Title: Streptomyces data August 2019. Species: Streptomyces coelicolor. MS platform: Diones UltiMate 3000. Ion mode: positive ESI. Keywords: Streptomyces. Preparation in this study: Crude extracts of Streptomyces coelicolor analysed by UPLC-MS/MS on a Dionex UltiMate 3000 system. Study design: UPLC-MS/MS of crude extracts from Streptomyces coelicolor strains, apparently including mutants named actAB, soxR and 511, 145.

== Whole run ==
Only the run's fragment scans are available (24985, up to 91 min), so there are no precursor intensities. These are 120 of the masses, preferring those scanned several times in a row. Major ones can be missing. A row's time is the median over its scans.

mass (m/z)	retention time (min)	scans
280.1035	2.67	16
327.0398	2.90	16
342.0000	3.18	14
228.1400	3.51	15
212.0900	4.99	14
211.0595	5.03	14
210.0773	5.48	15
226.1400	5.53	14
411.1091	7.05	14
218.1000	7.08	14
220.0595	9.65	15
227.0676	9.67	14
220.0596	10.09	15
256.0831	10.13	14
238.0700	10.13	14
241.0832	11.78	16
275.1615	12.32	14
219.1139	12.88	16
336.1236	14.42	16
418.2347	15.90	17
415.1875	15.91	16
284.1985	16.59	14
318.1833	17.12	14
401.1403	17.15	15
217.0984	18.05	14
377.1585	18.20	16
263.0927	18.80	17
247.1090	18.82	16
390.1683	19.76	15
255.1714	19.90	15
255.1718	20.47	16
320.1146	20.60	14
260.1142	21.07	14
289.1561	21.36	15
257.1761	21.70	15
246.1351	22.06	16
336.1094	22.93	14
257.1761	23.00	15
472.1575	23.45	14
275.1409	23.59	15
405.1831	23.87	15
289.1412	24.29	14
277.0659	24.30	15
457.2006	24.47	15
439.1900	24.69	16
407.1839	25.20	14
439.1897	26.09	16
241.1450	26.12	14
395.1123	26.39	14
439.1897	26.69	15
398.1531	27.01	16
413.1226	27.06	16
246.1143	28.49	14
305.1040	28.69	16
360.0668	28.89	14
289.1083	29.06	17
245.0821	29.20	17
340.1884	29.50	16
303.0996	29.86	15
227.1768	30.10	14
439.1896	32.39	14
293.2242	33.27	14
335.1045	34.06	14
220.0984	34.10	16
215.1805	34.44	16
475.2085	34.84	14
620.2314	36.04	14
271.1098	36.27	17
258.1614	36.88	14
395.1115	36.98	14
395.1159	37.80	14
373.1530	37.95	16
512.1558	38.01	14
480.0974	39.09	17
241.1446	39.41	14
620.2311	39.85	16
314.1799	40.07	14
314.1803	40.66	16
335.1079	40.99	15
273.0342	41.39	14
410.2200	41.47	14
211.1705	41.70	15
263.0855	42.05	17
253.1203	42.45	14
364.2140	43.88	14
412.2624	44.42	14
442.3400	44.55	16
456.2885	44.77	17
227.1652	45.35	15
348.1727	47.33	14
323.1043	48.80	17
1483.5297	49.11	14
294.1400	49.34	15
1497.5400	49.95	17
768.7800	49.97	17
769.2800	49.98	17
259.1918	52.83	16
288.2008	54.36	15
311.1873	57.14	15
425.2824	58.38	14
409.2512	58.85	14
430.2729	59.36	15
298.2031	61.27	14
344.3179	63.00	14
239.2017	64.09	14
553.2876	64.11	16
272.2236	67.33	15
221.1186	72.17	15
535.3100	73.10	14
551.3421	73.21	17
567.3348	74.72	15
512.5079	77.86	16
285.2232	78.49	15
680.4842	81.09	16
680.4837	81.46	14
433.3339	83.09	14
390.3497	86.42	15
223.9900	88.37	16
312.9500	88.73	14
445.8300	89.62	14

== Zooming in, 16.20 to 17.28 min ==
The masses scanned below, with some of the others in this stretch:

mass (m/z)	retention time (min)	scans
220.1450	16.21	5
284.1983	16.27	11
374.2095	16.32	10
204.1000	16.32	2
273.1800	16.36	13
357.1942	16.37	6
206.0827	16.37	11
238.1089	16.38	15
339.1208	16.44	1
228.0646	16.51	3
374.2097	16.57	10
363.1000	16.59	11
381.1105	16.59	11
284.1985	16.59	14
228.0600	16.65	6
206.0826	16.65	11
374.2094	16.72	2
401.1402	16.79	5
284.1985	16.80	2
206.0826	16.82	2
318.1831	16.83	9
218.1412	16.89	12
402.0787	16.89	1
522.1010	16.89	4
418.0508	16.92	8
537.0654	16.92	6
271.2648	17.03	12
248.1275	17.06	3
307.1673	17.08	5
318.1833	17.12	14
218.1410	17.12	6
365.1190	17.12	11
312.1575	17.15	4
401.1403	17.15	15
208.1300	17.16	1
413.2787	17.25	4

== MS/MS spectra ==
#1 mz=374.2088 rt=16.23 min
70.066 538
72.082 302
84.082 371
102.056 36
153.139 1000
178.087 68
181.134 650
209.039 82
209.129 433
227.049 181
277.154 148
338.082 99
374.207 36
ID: Ion C20H28N3O4+, likely [M+H]+ of C20H27N3O4; structure open. Estimated probability 0.91. Class: Carboxylic acids and derivatives.
Peaks: m/z 70.066 C4H8N+; m/z 72.082 C4H10N+; m/z 84.082 C5H10N+; m/z 153.139 C9H17N2+; m/z 178.087 C10H12NO2+; m/z 181.134 C10H17N2O+; m/z 209.129 C11H17N2O2+; m/z 277.154 C15H21N2O3+ loss of C5H7NO; m/z 374.207 precursor

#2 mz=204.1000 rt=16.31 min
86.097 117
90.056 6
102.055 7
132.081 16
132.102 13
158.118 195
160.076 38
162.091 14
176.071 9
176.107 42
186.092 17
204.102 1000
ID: Small ions: 132.081 C9H10N+, 86.097 C5H12N+. No formula scored well. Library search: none.

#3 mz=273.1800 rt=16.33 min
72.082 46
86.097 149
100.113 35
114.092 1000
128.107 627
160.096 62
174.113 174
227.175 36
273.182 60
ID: Small ions: 114.092 C6H12NO+, 86.097 C5H12N+. No formula scored well. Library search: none.

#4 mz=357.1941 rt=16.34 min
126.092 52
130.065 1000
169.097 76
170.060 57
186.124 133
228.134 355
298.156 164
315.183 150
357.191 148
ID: Ion C19H25N4O3+, likely [M+H]+ of C19H24N4O3; structure open. Estimated probability 0.95.
Peaks: m/z 126.092 C7H12NO+; m/z 130.065 C9H8N+; m/z 169.097 C8H13N2O2+; m/z 170.060 C11H8NO+; m/z 186.124 C8H16N3O2+; m/z 228.134 C10H18N3O3+; m/z 298.156 C17H20N3O2+ loss of C2H5NO; m/z 315.183 C17H23N4O2+ loss of C2H2O; m/z 357.191 precursor
Ranked candidates for C19H24N4O3 [M+H]+: CC(=O)NCCCCC1NC(=O)C(Cc2c[nH]c3ccccc23)NC1=O (in silico), p=16%; something else, p=84%

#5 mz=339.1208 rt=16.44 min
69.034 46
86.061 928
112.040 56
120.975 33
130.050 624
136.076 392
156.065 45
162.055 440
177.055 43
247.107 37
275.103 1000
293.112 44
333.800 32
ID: Tentative composition C15H19N2O7+. Estimated probability 0.64.
Peaks: m/z 69.034 C4H5O+; m/z 86.061 C4H8NO+; m/z 112.040 C5H6NO2+; m/z 130.050 C5H8NO3+; m/z 136.076 C8H10NO+; m/z 156.065 C7H10NO3+; m/z 162.055 C9H8NO2+; m/z 177.055 C10H9O3+; m/z 275.103 C14H15N2O4+ loss of CH2O2 + H2O

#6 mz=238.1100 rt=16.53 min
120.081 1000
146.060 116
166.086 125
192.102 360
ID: Tentatively N-lactoyl-phenylalanine, CC(O)C(=O)NC(Cc1ccccc1)C(=O)O (C12H15NO4, [M+H]+). Estimated probability 0.58. Class: Carboxylic acids and derivatives.
Peaks: m/z 120.081 C8H10N+; m/z 146.060 C9H8NO+ loss of C3H8O3; m/z 166.086 C9H12NO2+ loss of C3H4O2; m/z 192.102 C11H14NO2+ loss of CH2O2
Ranked candidates for C12H15NO4 [M+H]+: N-lactoyl-phenylalanine, CC(O)C(=O)NC(Cc1ccccc1)C(=O)O, p=58%; 3-hydroxypropionyl phenylalanine, O=C(CCO)NC(Cc1ccccc1)C(=O)O, p=7%; something else, p=35%

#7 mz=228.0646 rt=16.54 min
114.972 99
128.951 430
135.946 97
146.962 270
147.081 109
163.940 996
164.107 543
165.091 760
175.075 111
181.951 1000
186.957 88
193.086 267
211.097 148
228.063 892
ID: The ion is C11H11NNaO3+. This ion alone may not settle the call. Much of the strong signal is not assigned to this ion.

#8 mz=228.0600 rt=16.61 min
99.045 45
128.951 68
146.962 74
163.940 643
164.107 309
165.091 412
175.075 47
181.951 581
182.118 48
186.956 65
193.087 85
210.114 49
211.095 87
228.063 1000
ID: No formula scored well. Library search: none.

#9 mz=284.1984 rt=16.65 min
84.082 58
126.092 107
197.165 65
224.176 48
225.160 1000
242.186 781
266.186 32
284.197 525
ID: Ion C14H26N3O3+, likely [M+H]+ of C14H25N3O3; structure open. Estimated probability 0.73.
Peaks: m/z 84.082 C5H10N+; m/z 126.092 C7H12NO+; m/z 197.165 C11H21N2O+ loss of C3H5NO2; m/z 224.176 C12H22N3O+ loss of C2H4O2; m/z 225.160 C12H21N2O2+ loss of C2H5NO; m/z 242.186 C12H24N3O2+ loss of C2H2O; m/z 284.197 precursor
Ranked candidates for C14H25N3O3 [M+H]+: CC(=O)NCCCCC1NC(=O)C(CC(C)C)NC1=O (in silico), p=13%; something else, p=87%

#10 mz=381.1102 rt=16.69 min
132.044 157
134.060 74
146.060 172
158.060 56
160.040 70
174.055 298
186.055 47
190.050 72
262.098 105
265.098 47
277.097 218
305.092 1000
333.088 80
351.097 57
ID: Ion C20H17N2O6+, likely [M+H]+ of C20H16N2O6; structure open. Estimated probability 0.76.
Peaks: m/z 132.044 C8H6NO+; m/z 134.060 C8H8NO+; m/z 146.060 C9H8NO+; m/z 158.060 C10H8NO+; m/z 160.040 C9H6NO2+; m/z 174.055 C10H8NO2+; m/z 186.055 C11H8NO2+; m/z 190.050 C10H8NO3+; m/z 262.098 C18H14O2+•; m/z 265.098 C16H13N2O2+; m/z 277.097 C17H13N2O2+; m/z 305.092 C18H13N2O3+ loss of C2H4O3; m/z 333.088 C19H13N2O4+ loss of CH4O2; m/z 351.097 C19H15N2O5+ loss of CH2O

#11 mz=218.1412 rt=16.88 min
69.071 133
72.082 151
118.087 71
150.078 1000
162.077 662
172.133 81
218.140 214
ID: The ion is C11H16N5+. This scan alone may not settle the call. Estimated probability 0.98.
Peaks: m/z 69.071 C5H9+; m/z 72.082 C4H10N+; m/z 150.078 C6H8N5+ loss of C5H8; m/z 162.077 C7H8N5+ loss of C4H8; m/z 218.140 precursor

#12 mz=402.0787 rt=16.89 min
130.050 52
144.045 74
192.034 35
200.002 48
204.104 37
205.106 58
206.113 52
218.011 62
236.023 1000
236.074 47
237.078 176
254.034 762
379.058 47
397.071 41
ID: Small ions: 130.050 C5H8NO3+. Ranked ion formulas (unconfirmed): C18H16N3O6S+ 0.13; C15H17FN3O7S+ 0.11. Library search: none.

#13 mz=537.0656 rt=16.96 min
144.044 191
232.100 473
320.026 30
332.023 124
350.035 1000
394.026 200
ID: Ranked ion formulas (unconfirmed): C21H17N2O15+ 0.13. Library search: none.

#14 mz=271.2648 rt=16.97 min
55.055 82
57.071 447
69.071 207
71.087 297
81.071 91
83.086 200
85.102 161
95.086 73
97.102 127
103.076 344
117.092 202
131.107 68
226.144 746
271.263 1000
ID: Ion C17H35O2+, likely [M+H]+ of C17H34O2; structure open. Estimated probability 0.99. Class: Fatty Acyls.
Peaks: m/z 55.055 C4H7+; m/z 57.071 C4H9+; m/z 69.071 C5H9+; m/z 71.087 C5H11+; m/z 81.071 C6H9+; m/z 83.086 C6H11+; m/z 85.102 C6H13+; m/z 95.086 C7H11+; m/z 97.102 C7H13+; m/z 103.076 C5H11O2+; m/z 117.092 C6H13O2+; m/z 131.107 C7H15O2+; m/z 271.263 precursor
Ranked candidates for C17H34O2 [M+H]+: Methyl hexadecanoate, CCCCCCCCCCCCCCCC(=O)OC, p=10%; something else, p=90%

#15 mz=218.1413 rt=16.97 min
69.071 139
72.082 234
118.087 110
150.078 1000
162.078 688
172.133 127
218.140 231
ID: The ion is C11H16N5+. This scan alone may not settle the call. Estimated probability 0.98.
Peaks: m/z 69.071 C5H9+; m/z 72.082 C4H10N+; m/z 150.078 C6H8N5+ loss of C5H8; m/z 162.078 C7H8N5+ loss of C4H8; m/z 218.140 precursor

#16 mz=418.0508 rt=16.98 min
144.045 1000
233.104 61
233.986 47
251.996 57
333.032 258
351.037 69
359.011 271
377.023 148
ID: Ranked ion formulas (unconfirmed): C12H20NO11S2+ 0.10. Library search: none.

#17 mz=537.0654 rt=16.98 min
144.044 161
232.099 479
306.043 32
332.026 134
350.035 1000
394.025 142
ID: Ranked ion formulas (unconfirmed): C21H17N2O15+ 0.11. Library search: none.

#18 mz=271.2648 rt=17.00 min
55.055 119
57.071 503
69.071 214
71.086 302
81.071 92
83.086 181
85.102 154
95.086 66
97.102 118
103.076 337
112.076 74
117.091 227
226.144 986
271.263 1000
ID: Ion C17H35O2+, likely [M+H]+ of C17H34O2; structure open. Estimated probability 0.99. Class: Fatty Acyls.
Peaks: m/z 55.055 C4H7+; m/z 57.071 C4H9+; m/z 69.071 C5H9+; m/z 71.086 C5H11+; m/z 81.071 C6H9+; m/z 83.086 C6H11+; m/z 85.102 C6H13+; m/z 95.086 C7H11+; m/z 97.102 C7H13+; m/z 103.076 C5H11O2+; m/z 117.091 C6H13O2+; m/z 271.263 precursor
Ranked candidates for C17H34O2 [M+H]+: Methyl hexadecanoate, CCCCCCCCCCCCCCCC(=O)OC, p=10%; something else, p=90%

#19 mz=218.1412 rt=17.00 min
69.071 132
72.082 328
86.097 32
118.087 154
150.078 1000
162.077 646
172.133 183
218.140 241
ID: Ion C11H16N5+, likely [M+H]+ of C11H15N5; structure open. This scan alone may not settle the call. Estimated probability 0.92.
Peaks: m/z 69.071 C5H9+; m/z 72.082 C4H10N+; m/z 150.078 C6H8N5+ loss of C5H8; m/z 162.077 C7H8N5+ loss of C4H8; m/z 218.140 precursor
Ranked candidates for C11H15N5 [M+H]+: 9-methyl-N-(3-methylbut-2-enyl)purin-6-amine, CC(C)=CCNc1ncnc2c1ncn2C, p=34%; CC(C)=CCNc1ncnc2c1cnn2C, p=16%; N-methyl-N-(3-methylbut-2-enyl)-7H-purin-6-amine, CC(C)=CCN(C)c1ncnc2nc[nH]c12, p=3%; 7-methyl-N-(3-methylbut-2-enyl)purin-6-amine, CC(C)=CCNc1ncnc2ncn(C)c12, p=3%; something else, p=44%

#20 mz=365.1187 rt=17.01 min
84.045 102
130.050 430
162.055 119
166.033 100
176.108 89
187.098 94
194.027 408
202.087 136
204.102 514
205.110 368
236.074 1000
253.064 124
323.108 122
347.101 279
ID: Tentative composition C17H21N2O5S+. Estimated probability 0.53.
Peaks: m/z 84.045 C4H6NO+; m/z 130.050 C5H8NO3+; m/z 162.055 C9H8NO2+; m/z 166.033 C8H8NOS+; m/z 176.108 C11H14NO+; m/z 194.027 C9H8NO2S+; m/z 202.087 C12H12NO2+; m/z 204.102 C12H14NO2+; m/z 205.110 C12H15NO2+•; m/z 236.074 C12H14NO2S+; m/z 253.064 C11H13N2O3S+; m/z 323.108 C15H19N2O4S+ loss of C2H2O

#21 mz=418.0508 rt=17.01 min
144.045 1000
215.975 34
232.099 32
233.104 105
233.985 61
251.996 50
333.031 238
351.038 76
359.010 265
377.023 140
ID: Ranked ion formulas (unconfirmed): C12H20NO11S2+ 0.09. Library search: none.

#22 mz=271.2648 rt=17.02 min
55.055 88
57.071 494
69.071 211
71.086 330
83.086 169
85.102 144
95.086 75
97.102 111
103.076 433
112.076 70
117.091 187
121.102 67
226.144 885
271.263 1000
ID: Ion C17H35O2+, likely [M+H]+ of C17H34O2; structure open. Estimated probability 0.99. Class: Fatty Acyls.
Peaks: m/z 55.055 C4H7+; m/z 57.071 C4H9+; m/z 69.071 C5H9+; m/z 71.086 C5H11+; m/z 83.086 C6H11+; m/z 85.102 C6H13+; m/z 95.086 C7H11+; m/z 97.102 C7H13+; m/z 103.076 C5H11O2+; m/z 117.091 C6H13O2+; m/z 121.102 C9H13+; m/z 271.263 precursor
Ranked candidates for C17H34O2 [M+H]+: Methyl hexadecanoate, CCCCCCCCCCCCCCCC(=O)OC, p=10%; something else, p=90%

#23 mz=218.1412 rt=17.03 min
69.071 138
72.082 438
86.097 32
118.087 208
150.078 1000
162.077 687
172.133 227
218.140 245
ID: Ion C11H16N5+, likely [M+H]+ of C11H15N5; structure open. This scan alone may not settle the call. Estimated probability 0.92.
Peaks: m/z 69.071 C5H9+; m/z 72.082 C4H10N+; m/z 150.078 C6H8N5+ loss of C5H8; m/z 162.077 C7H8N5+ loss of C4H8; m/z 218.140 precursor
Ranked candidates for C11H15N5 [M+H]+: 9-methyl-N-(3-methylbut-2-enyl)purin-6-amine, CC(C)=CCNc1ncnc2c1ncn2C, p=34%; CC(C)=CCNc1ncnc2c1cnn2C, p=16%; N-methyl-N-(3-methylbut-2-enyl)-7H-purin-6-amine, CC(C)=CCN(C)c1ncnc2nc[nH]c12, p=3%; 7-methyl-N-(3-methylbut-2-enyl)purin-6-amine, CC(C)=CCNc1ncnc2ncn(C)c12, p=3%; something else, p=44%

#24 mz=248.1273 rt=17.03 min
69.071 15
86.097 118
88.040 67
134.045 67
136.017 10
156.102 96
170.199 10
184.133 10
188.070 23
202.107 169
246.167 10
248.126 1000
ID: Ion C12H19NNaO3+, likely [M+Na]+ of C12H19NO3; structure open. This ion alone may not settle the call. Estimated probability 0.91.
Peaks: m/z 69.071 C5H9+; m/z 86.097 C5H12N+; m/z 88.040 C3H6NO2+; m/z 156.102 C8H14NO2+ loss of C4H5NaO; m/z 184.133 C10H18NO2+ loss of C2HNaO; m/z 248.126 precursor

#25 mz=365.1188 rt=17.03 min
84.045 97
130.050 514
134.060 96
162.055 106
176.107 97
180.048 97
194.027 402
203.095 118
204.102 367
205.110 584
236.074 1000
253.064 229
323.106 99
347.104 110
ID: Tentative composition C17H21N2O5S+. Estimated probability 0.53.
Peaks: m/z 84.045 C4H6NO+; m/z 130.050 C5H8NO3+; m/z 134.060 C8H8NO+; m/z 162.055 C9H8NO2+; m/z 176.107 C11H14NO+; m/z 180.048 C9H10NOS+; m/z 194.027 C9H8NO2S+; m/z 203.095 C12H13NO2+•; m/z 204.102 C12H14NO2+; m/z 205.110 C12H15NO2+•; m/z 236.074 C12H14NO2S+; m/z 253.064 C11H13N2O3S+; m/z 323.106 C15H19N2O4S+ loss of C2H2O

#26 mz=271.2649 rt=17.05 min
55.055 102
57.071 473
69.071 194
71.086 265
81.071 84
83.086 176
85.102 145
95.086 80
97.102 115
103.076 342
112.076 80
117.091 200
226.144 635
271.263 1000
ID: Ion C17H35O2+, likely [M+H]+ of C17H34O2; structure open. Estimated probability 0.96. Class: Fatty Acyls.
Peaks: m/z 55.055 C4H7+; m/z 57.071 C4H9+; m/z 69.071 C5H9+; m/z 71.086 C5H11+; m/z 81.071 C6H9+; m/z 83.086 C6H11+; m/z 85.102 C6H13+; m/z 95.086 C7H11+; m/z 97.102 C7H13+; m/z 103.076 C5H11O2+; m/z 117.091 C6H13O2+; m/z 271.263 precursor
Ranked candidates for C17H34O2 [M+H]+: Methyl hexadecanoate, CCCCCCCCCCCCCCCC(=O)OC, p=37%; something else, p=63%

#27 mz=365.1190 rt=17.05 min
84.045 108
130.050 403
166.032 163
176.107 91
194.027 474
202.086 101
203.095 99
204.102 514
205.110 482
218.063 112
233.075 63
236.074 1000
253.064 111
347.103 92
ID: Tentative composition C17H21N2O5S+. Estimated probability 0.53.
Peaks: m/z 84.045 C4H6NO+; m/z 130.050 C5H8NO3+; m/z 166.032 C8H8NOS+; m/z 176.107 C11H14NO+; m/z 194.027 C9H8NO2S+; m/z 202.086 C12H12NO2+; m/z 204.102 C12H14NO2+; m/z 205.110 C12H15NO2+•; m/z 218.063 C12H12NOS+; m/z 233.075 C12H13N2OS+; m/z 236.074 C12H14NO2S+; m/z 253.064 C11H13N2O3S+

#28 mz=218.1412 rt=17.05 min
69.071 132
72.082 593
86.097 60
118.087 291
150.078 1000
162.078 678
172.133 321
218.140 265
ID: Ion C11H16N5+, likely [M+H]+ of C11H15N5; structure open. This scan alone may not settle the call. Estimated probability 0.92.
Peaks: m/z 69.071 C5H9+; m/z 72.082 C4H10N+; m/z 86.097 C5H12N+; m/z 150.078 C6H8N5+ loss of C5H8; m/z 162.078 C7H8N5+ loss of C4H8; m/z 218.140 precursor
Ranked candidates for C11H15N5 [M+H]+: 9-methyl-N-(3-methylbut-2-enyl)purin-6-amine, CC(C)=CCNc1ncnc2c1ncn2C, p=34%; CC(C)=CCNc1ncnc2c1cnn2C, p=16%; N-methyl-N-(3-methylbut-2-enyl)-7H-purin-6-amine, CC(C)=CCN(C)c1ncnc2nc[nH]c12, p=3%; 7-methyl-N-(3-methylbut-2-enyl)purin-6-amine, CC(C)=CCNc1ncnc2ncn(C)c12, p=3%; something else, p=44%

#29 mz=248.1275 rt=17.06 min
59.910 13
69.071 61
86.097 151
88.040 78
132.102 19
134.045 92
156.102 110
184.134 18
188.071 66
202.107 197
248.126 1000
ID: Small ions: 88.040 C3H6NO2+, 86.097 C5H12N+, 69.071 C5H9+. No formula scored well. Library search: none.

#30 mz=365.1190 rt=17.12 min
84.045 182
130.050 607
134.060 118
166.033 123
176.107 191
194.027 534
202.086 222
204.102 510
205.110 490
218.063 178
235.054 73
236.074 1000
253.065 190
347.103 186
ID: Tentative composition C17H21N2O5S+. Estimated probability 0.53.
Peaks: m/z 84.045 C4H6NO+; m/z 130.050 C5H8NO3+; m/z 134.060 C8H8NO+; m/z 166.033 C8H8NOS+; m/z 176.107 C11H14NO+; m/z 194.027 C9H8NO2S+; m/z 202.086 C12H12NO2+; m/z 204.102 C12H14NO2+; m/z 205.110 C12H15NO2+•; m/z 218.063 C12H12NOS+; m/z 235.054 C11H11N2O2S+; m/z 236.074 C12H14NO2S+; m/z 253.065 C11H13N2O3S+

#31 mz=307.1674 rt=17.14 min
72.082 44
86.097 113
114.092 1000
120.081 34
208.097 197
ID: Ion C16H23N2O4+, likely [M+H]+ of C16H22N2O4; structure open. Estimated probability 0.98. Class: Carboxylic acids and derivatives.
Peaks: m/z 72.082 C4H10N+; m/z 86.097 C5H12N+; m/z 114.092 C6H12NO+; m/z 208.097 C11H14NO3+ loss of C5H9NO
Ranked candidates for C16H22N2O4 [M+H]+: Acetyl-valyl-phenylalanine, CC(=O)NC(C(=O)NC(Cc1ccccc1)C(=O)O)C(C)C, p=5%; acetyl-phenylalanylvaline, CC(=O)NC(Cc1ccccc1)C(=O)NC(C(=O)O)C(C)C, p=5%; something else, p=90%

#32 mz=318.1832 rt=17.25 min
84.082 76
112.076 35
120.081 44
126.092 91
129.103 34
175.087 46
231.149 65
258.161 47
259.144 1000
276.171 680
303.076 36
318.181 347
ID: Ion C17H24N3O3+, likely [M+H]+ of C17H23N3O3; structure open. Estimated probability 0.97. Class: Carboxylic acids and derivatives.
Peaks: m/z 84.082 C5H10N+; m/z 120.081 C8H10N+; m/z 126.092 C7H12NO+; m/z 175.087 C10H11N2O+; m/z 231.149 C14H19N2O+ loss of C3H5NO2; m/z 258.161 C15H20N3O+ loss of C2H4O2; m/z 259.144 C15H19N2O2+ loss of C2H5NO; m/z 276.171 C15H22N3O2+ loss of C2H2O; m/z 318.181 precursor
Ranked candidates for C17H23N3O3 [M+H]+: CC(=O)NCCCCC1NC(=O)C(Cc2ccccc2)NC1=O (in silico), p=17%; something else, p=83%

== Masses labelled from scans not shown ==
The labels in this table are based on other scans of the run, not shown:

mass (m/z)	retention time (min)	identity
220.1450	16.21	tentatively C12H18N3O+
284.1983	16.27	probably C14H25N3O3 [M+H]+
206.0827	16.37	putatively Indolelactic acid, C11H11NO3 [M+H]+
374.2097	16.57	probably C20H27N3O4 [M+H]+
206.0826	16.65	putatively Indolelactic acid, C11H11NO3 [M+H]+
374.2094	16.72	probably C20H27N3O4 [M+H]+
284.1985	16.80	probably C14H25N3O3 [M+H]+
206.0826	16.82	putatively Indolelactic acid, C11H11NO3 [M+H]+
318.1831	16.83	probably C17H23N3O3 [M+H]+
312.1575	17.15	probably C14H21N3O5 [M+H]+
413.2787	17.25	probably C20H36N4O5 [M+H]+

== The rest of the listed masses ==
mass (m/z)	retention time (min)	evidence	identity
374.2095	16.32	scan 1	probably C20H27N3O4 [M+H]+
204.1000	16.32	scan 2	unknown
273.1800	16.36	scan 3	unknown
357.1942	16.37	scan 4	probably C19H24N4O3 [M+H]+
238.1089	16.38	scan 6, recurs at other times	tentatively N-lactoyl-phenylalanine, C12H15NO4 [M+H]+ (perhaps background, or a peak's tail)
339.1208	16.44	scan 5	tentatively C15H19N2O7+
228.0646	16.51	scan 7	probably C11H11NNaO3+ (the spectrum may be mixed)
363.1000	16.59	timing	probably [M+H-H2O]+ of the molecule that gives 381.1105 (C20H16N2O6)
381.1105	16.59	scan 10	probably C20H16N2O6 [M+H]+
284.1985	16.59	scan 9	probably C14H25N3O3 [M+H]+
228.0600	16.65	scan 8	unknown
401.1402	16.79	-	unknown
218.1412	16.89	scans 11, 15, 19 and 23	probably C11H15N5 [M+H]+
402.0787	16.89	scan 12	unknown
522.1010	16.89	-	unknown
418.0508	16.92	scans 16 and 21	unknown
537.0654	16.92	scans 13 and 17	unknown
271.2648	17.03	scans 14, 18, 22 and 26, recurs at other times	probably C17H34O2 [M+H]+ (perhaps background, or a peak's tail)
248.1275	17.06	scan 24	probably C12H19NO3 [M+Na]+
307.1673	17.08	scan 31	probably C16H22N2O4 [M+H]+
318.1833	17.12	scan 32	probably C17H23N3O3 [M+H]+
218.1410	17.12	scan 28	probably C11H15N5 [M+H]+
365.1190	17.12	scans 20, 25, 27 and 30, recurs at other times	tentatively C17H21N2O5S+ (perhaps background, or a peak's tail)
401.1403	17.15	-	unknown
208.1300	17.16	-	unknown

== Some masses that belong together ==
- At 16.59 min, 2 masses probably come from one molecule, C20H16N2O6: 381.1105 [M+H]+ and 363.1000 [M+H-H2O]+.